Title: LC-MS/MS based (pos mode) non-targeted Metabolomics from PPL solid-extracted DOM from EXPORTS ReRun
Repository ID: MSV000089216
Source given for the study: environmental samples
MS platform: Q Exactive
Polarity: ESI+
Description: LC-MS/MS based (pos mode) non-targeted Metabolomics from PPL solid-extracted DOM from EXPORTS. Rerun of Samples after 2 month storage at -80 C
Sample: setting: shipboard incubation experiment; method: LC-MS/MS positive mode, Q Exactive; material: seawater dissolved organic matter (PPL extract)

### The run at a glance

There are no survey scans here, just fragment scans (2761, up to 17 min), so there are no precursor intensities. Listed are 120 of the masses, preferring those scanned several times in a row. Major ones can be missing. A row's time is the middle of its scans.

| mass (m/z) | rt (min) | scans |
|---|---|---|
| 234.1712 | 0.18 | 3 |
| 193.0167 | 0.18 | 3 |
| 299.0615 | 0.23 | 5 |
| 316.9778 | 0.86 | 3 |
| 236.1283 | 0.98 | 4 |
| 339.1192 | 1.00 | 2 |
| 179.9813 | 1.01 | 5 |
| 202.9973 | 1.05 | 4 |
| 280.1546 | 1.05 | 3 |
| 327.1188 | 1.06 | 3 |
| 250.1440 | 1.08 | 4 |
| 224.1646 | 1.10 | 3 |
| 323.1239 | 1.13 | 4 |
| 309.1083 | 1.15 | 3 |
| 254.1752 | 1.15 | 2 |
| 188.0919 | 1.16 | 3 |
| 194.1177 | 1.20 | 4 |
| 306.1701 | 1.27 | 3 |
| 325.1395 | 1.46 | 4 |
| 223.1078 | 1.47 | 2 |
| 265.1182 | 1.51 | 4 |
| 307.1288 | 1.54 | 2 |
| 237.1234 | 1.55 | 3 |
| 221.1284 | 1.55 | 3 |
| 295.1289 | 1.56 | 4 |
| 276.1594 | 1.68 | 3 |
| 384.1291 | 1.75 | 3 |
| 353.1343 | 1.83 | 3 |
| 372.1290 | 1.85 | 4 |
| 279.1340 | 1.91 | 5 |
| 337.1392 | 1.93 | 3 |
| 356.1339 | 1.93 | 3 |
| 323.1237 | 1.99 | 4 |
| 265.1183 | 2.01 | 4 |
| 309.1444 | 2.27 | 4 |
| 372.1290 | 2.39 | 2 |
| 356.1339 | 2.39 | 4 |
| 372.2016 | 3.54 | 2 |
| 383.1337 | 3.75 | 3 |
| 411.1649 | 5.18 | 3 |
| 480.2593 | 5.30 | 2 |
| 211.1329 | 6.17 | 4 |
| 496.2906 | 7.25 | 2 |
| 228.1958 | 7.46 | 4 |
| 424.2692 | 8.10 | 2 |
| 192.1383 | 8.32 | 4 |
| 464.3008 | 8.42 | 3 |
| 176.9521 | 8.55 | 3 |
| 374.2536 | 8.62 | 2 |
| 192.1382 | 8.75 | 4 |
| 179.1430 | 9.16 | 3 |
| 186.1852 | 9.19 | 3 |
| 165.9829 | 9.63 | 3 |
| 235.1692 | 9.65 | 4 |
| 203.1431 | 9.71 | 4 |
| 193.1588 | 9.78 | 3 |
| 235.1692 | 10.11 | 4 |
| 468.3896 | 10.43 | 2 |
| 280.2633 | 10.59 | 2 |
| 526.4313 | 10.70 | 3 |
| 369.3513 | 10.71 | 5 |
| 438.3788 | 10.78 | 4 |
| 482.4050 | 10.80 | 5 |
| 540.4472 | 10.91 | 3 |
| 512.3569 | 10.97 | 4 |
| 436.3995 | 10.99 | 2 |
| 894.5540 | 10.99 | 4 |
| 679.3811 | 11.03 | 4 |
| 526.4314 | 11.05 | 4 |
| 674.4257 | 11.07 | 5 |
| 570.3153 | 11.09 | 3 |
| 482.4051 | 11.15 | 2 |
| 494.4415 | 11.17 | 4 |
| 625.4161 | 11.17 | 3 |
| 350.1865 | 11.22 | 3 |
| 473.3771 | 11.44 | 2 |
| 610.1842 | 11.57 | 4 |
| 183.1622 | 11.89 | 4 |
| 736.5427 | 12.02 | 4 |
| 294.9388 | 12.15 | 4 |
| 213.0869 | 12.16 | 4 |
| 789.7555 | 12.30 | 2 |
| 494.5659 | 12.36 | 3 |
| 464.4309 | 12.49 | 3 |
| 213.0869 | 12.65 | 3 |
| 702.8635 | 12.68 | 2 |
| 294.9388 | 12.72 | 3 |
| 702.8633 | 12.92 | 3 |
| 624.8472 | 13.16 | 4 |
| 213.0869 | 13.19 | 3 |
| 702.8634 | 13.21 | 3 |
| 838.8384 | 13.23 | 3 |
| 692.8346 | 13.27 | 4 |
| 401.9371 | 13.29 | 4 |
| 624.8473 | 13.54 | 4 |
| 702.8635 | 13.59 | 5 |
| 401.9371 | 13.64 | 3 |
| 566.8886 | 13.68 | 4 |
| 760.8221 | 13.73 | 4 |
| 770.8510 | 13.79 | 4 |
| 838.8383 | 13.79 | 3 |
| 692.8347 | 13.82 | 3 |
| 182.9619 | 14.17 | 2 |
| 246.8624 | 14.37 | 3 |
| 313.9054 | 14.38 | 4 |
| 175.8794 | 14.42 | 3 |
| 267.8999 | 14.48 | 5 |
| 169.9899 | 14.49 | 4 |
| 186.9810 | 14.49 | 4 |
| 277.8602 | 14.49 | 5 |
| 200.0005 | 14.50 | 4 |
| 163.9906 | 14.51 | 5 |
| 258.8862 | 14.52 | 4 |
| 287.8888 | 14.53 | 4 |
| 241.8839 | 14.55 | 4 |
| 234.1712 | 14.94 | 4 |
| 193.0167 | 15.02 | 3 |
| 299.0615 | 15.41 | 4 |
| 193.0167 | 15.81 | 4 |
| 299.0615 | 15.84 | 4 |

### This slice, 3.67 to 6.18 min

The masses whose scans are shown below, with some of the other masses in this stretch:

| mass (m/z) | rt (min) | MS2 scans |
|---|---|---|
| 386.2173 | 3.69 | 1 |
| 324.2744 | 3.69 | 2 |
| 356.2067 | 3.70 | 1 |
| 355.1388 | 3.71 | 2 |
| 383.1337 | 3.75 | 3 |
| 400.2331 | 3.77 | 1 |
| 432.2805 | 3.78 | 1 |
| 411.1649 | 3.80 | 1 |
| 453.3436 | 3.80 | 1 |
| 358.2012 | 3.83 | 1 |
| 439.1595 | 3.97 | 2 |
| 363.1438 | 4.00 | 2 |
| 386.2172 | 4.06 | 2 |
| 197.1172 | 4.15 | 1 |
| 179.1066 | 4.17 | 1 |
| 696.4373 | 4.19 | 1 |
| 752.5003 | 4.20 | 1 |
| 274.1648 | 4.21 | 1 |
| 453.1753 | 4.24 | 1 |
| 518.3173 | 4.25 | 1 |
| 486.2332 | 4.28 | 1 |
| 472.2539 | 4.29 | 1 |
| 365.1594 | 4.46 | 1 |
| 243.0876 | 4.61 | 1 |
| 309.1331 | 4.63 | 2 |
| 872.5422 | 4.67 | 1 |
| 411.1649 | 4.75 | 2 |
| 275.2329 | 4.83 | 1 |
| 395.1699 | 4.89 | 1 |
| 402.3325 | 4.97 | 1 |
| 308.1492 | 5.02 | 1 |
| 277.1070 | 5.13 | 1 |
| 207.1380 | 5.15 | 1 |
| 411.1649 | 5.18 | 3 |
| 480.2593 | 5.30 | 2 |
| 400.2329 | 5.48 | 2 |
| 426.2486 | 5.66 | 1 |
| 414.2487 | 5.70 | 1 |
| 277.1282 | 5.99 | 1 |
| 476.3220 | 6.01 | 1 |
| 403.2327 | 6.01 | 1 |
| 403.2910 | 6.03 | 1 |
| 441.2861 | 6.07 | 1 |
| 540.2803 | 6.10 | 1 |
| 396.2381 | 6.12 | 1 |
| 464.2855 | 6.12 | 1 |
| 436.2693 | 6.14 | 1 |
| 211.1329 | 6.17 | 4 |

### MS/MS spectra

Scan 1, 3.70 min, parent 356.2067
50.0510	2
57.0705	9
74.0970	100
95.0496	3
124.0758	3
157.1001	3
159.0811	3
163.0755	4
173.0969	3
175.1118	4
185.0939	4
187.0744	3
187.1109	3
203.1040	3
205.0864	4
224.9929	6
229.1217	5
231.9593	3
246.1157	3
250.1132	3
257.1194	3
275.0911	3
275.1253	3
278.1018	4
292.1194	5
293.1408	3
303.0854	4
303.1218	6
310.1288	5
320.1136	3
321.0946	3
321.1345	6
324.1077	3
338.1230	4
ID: Best ion formula, uncertain: C18H30NO6+. Estimated probability 0.51.
Fragment ions:
  74.0970 C4H12N+
  57.0705 C4H9+

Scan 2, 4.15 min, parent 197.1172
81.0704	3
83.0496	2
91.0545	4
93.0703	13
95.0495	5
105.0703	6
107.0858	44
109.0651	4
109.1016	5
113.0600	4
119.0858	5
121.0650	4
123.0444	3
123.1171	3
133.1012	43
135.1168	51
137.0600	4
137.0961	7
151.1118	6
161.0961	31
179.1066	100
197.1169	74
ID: Neutral formula C11H16O3 ([M+H]+); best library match Loliolide, SMILES CC1(C)CC(O)CC2(C)OC(=O)C=C12. Compound class: Benzofurans.
Fragment ions:
  197.1169 precursor
  179.1066 C11H15O2+
  161.0961 C11H13O+
  151.1118 C10H15O+
  137.0961 C9H13O+
  137.0600 C8H9O2+
  135.1168 C10H15+
  133.1012 C10H13+
  123.1171 C9H15+
  123.0444 C7H7O2+
  121.0650 C8H9O+
  119.0858 C9H11+
  113.0600 C6H9O2+
  109.1016 C8H13+
  109.0651 C7H9O+
  107.0858 C8H11+
  105.0703 C8H9+
  95.0495 C6H7O+
  93.0703 C7H9+
  91.0545 C7H7+
  83.0496 C5H7O+
  81.0704 C6H9+

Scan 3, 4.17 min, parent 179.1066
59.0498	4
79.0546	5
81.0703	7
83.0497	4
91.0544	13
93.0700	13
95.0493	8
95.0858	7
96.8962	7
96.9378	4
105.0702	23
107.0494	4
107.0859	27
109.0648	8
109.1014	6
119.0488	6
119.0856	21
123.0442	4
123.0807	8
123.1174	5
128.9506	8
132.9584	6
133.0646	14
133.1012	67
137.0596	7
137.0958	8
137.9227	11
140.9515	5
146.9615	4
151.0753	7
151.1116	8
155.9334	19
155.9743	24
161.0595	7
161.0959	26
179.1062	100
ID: Appears at about the same time as scan 2, and the two masses fit one molecule, C11H16O3, as [M+H]+ there and [M+H-H2O]+ here. That would make the ion C11H15O2+.
Fragment ions:
  179.1062 precursor
  161.0959 C11H13O+
  151.1116 C10H15O+
  151.0753 C9H11O2+
  137.0958 C9H13O+
  137.0596 C8H9O2+
  133.1012 C10H13+
  133.0646 C9H9O+
  123.1174 C9H15+
  123.0807 C8H11O+
  123.0442 C7H7O2+
  119.0856 C9H11+
  119.0488 C8H7O+
  109.1014 C8H13+
  109.0648 C7H9O+
  107.0859 C8H11+
  107.0494 C7H7O+
  105.0702 C8H9+
  95.0858 C7H11+
  95.0493 C6H7O+
  93.0700 C7H9+
  91.0544 C7H7+
  83.0497 C5H7O+
  81.0703 C6H9+
  79.0546 C6H7+
  59.0498 C3H7O+

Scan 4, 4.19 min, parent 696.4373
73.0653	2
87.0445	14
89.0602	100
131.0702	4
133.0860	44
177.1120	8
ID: Likely HO-PEG15-OH, OCCOCCOCCOCCOCCOCCOCCOCCOCCOCCOCCOCCOCCOCCOCCO (C30H62O16, [M+NH4]+). Estimated probability 0.89.
Ranked candidates for C30H62O16 [M+NH4]+:
  HO-PEG15-OH, OCCOCCOCCOCCOCCOCCOCCOCCOCCOCCOCCOCCOCCOCCOCCO (0.89)
  none of these (0.11)
Fragment ions:
  177.1120 C8H17O4+ from *CCOCCOCCOCCO
  133.0860 C6H13O3+ from *CCOCCOCCO
  89.0602 C4H9O2+ from *CCOCCO
  87.0445 C4H7O2+

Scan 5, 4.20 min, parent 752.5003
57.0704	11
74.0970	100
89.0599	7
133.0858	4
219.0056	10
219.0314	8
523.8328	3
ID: Low-mass fragments fit 89.0599 C4H9O2+, 74.0970 C4H12N+, 57.0704 C4H9+. Ranked ion formulas (unconfirmed): C45H71NO6P+ 0.18.

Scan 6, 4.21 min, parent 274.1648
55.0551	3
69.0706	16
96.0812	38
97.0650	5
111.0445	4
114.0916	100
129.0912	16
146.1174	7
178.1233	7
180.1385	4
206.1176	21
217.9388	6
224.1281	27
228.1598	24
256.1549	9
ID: Tentatively 6-[(6-methoxy-6-oxohexyl)amino]-6-oxohexanoic acid, COC(=O)CCCCCNC(=O)CCCCC(=O)O (C13H23NO5, [M+H]+). Estimated probability 0.66.
Ranked candidates for C13H23NO5 [M+H]+:
  6-[(6-methoxy-6-oxohexyl)amino]-6-oxohexanoic acid, COC(=O)CCCCCNC(=O)CCCCC(=O)O (0.66)
  none of these (0.34)
Fragment ions:
  256.1549 C13H22NO4+
  228.1598 C12H22NO3+
  224.1281 C12H18NO3+
  206.1176 C12H16NO2+
  180.1385 C11H18NO+
  178.1233 C11H16NO+
  146.1174 C7H16NO2+
  129.0912 C7H13O2+
  114.0916 C6H12NO+
  97.0650 C6H9O+
  96.0812 C6H10N+
  69.0706 C5H9+

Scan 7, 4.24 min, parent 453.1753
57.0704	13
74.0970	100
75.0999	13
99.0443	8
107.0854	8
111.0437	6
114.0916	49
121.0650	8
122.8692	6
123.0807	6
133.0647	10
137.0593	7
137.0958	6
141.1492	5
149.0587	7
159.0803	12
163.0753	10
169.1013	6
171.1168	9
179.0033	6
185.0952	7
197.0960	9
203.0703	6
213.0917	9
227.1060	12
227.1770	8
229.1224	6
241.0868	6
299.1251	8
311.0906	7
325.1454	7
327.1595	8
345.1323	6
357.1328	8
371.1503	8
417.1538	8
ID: Best ion formula, uncertain: C22H29O10+. A better scan would help confirm this. Much of the strong signal is not assigned to this ion.

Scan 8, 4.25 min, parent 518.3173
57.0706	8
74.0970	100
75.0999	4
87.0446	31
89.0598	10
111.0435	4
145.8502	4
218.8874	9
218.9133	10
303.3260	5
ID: Ion formula C22H48NO12+; adduct and structure open. Estimated probability 0.94. Class: Carboxylic acids and derivatives. A better scan would help confirm this.
Fragment ions:
  89.0598 C4H9O2+
  87.0446 C4H7O2+
  57.0706 C4H9+

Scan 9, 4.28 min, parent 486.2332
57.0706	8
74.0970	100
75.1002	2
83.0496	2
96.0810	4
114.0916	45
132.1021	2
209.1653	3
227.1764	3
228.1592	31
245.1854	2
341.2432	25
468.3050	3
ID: Low-mass fragments fit 114.0916 C6H12NO+, 74.0970 C4H12N+.

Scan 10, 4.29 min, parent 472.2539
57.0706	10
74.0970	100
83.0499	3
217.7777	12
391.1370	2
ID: Low-mass fragments fit 74.0970 C4H12N+. Ranked ion formulas (unconfirmed): C23H38NO9+ 0.28.

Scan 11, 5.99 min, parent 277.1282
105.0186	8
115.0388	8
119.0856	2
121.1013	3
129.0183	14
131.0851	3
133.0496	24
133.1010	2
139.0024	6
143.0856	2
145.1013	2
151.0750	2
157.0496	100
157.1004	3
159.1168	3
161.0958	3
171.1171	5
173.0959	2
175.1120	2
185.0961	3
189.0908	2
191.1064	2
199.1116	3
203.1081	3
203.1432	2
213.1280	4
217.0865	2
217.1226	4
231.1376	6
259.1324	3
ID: Tentatively Triethyl citrate, CCOC(=O)CC(O)(CC(=O)OCC)C(=O)OCC (C12H20O7, [M+H]+). Estimated probability 0.62.
Ranked candidates for C12H20O7 [M+H]+:
  Triethyl citrate, CCOC(=O)CC(O)(CC(=O)OCC)C(=O)OCC (0.62)
  none of these (0.38)
Fragment ions:
  157.0496 C7H9O4+
  133.0496 C5H9O4+
  129.0183 C5H5O4+
  115.0388 C5H7O3+
  105.0186 C3H5O4+

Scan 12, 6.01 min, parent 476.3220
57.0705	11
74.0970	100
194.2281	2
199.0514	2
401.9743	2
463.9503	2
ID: Ranked ion formulas (unconfirmed): C24H46NO8+ 0.60. If C24H46NO8+: fragments: 74.0970 C4H12N+, 57.0705 C4H9+.

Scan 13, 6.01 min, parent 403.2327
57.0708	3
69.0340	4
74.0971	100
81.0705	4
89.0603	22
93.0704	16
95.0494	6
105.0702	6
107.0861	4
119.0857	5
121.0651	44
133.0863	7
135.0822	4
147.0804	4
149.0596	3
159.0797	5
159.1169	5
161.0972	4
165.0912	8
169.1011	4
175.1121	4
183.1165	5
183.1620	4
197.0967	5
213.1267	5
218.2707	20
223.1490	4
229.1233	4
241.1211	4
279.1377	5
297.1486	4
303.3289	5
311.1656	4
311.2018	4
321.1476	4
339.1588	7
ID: Best ion formula, uncertain: C20H35O8+. Much of the strong signal is not assigned to this ion.

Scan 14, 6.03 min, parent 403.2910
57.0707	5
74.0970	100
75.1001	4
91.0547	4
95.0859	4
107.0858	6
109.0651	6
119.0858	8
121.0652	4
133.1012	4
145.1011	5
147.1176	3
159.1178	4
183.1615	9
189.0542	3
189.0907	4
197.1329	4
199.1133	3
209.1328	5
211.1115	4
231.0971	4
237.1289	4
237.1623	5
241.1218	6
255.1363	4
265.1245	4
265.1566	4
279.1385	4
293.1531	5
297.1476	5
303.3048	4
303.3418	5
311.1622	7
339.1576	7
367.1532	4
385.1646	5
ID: Low-mass fragments fit 119.0858 C9H11+, 109.0651 C7H9O+, 107.0858 C8H11+, 74.0970 C4H12N+. Ranked ion formulas (unconfirmed): C19H39N4O5+ 0.16.

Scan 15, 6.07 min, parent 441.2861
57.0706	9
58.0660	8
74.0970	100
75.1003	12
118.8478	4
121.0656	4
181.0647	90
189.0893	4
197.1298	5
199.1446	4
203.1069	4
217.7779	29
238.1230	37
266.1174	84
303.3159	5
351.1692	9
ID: Ranked ion formulas (unconfirmed): C25H37N4O3+ 0.59. The first would be C25H36N4O3 as [M+H]+. If C25H37N4O3+: peaks explained: 266.1174 C17H16NO2+, 238.1230 C16H16NO+, 203.1069 C13H15O2+, 199.1446 C10H19N2O2+, 197.1298 C10H17N2O2+, 181.0647 C13H9O+, 74.0970 C4H12N+, 58.0660 C3H8N+, 57.0706 C4H9+.

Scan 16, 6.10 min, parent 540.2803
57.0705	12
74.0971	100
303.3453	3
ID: Low-mass fragments fit 74.0971 C4H12N+, 57.0705 C4H9+. Ranked ion formulas (unconfirmed): C27H42NO10+ 0.68.

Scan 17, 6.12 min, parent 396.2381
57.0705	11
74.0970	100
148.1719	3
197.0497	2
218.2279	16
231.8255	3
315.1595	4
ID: Best ion formula, uncertain: C21H34NO6+. This ion alone may not settle the call. Estimated probability 0.86.
Fragment ions:
  74.0970 C4H12N+
  57.0705 C4H9+

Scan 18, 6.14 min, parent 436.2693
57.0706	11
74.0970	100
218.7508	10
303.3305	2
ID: Low-mass fragments fit 74.0970 C4H12N+, 57.0706 C4H9+. Ranked ion formulas (unconfirmed): C24H38NO6+ 0.74.

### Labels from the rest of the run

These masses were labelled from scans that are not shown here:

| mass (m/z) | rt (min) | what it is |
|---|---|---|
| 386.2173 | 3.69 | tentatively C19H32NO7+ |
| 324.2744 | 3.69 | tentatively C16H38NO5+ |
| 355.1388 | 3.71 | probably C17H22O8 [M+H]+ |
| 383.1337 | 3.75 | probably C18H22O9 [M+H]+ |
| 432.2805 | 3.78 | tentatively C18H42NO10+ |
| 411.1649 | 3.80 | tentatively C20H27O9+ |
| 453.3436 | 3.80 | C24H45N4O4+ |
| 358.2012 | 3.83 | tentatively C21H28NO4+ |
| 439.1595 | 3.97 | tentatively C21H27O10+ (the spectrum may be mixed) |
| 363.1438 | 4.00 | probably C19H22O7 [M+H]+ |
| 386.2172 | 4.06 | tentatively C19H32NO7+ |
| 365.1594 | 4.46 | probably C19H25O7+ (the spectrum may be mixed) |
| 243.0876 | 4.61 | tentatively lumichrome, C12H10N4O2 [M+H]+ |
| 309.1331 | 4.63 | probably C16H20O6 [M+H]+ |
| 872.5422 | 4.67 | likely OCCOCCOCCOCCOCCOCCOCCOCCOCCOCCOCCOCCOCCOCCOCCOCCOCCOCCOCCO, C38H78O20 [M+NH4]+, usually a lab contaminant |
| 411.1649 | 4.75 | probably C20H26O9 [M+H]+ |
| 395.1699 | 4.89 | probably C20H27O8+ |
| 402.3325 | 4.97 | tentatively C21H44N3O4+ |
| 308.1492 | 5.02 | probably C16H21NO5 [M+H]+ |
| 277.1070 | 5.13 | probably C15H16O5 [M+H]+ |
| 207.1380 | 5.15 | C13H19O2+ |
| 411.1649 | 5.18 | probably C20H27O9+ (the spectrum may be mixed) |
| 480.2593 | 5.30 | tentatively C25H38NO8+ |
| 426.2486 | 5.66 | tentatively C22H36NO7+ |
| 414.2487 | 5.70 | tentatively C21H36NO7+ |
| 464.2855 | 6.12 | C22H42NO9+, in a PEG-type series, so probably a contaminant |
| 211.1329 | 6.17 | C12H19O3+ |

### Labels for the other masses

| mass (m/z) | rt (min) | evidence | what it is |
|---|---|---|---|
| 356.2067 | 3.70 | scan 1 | tentatively C18H30NO6+ |
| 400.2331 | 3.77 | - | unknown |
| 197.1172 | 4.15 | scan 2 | putatively Loliolide, C11H16O3 [M+H]+ |
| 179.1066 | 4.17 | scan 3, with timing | probably [M+H-H2O]+ of the molecule that gives 197.1172 (putatively Loliolide) |
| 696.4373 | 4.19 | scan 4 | likely HO-PEG15-OH, C30H62O16 [M+NH4]+, usually a lab contaminant |
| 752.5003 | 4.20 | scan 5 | unknown |
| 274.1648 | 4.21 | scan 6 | tentatively 6-[(6-methoxy-6-oxohexyl)amino]-6-oxohexanoic acid, C13H23NO5 [M+H]+, usually a lab contaminant |
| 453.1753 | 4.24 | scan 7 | tentatively C22H29O10+ (the spectrum may be mixed) |
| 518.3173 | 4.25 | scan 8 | probably C22H48NO12+ |
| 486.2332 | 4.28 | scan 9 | unknown |
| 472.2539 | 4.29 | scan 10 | unknown |
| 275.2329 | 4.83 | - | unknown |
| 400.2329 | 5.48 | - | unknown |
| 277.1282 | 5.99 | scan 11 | tentatively Triethyl citrate, C12H20O7 [M+H]+, usually a lab contaminant |
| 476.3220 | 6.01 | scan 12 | unknown |
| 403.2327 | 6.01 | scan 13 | tentatively C20H35O8+ (the spectrum may be mixed) |
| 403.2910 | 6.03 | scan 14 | unknown |
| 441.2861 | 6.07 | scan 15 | unknown |
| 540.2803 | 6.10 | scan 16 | unknown |
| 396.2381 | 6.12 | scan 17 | tentatively C21H34NO6+ |
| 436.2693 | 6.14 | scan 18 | unknown |

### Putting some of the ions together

- At 4.15 min, 2 masses probably come from one molecule, putatively Loliolide (C11H16O3): 197.1172 [M+H]+ and 179.1066 [M+H-H2O]+.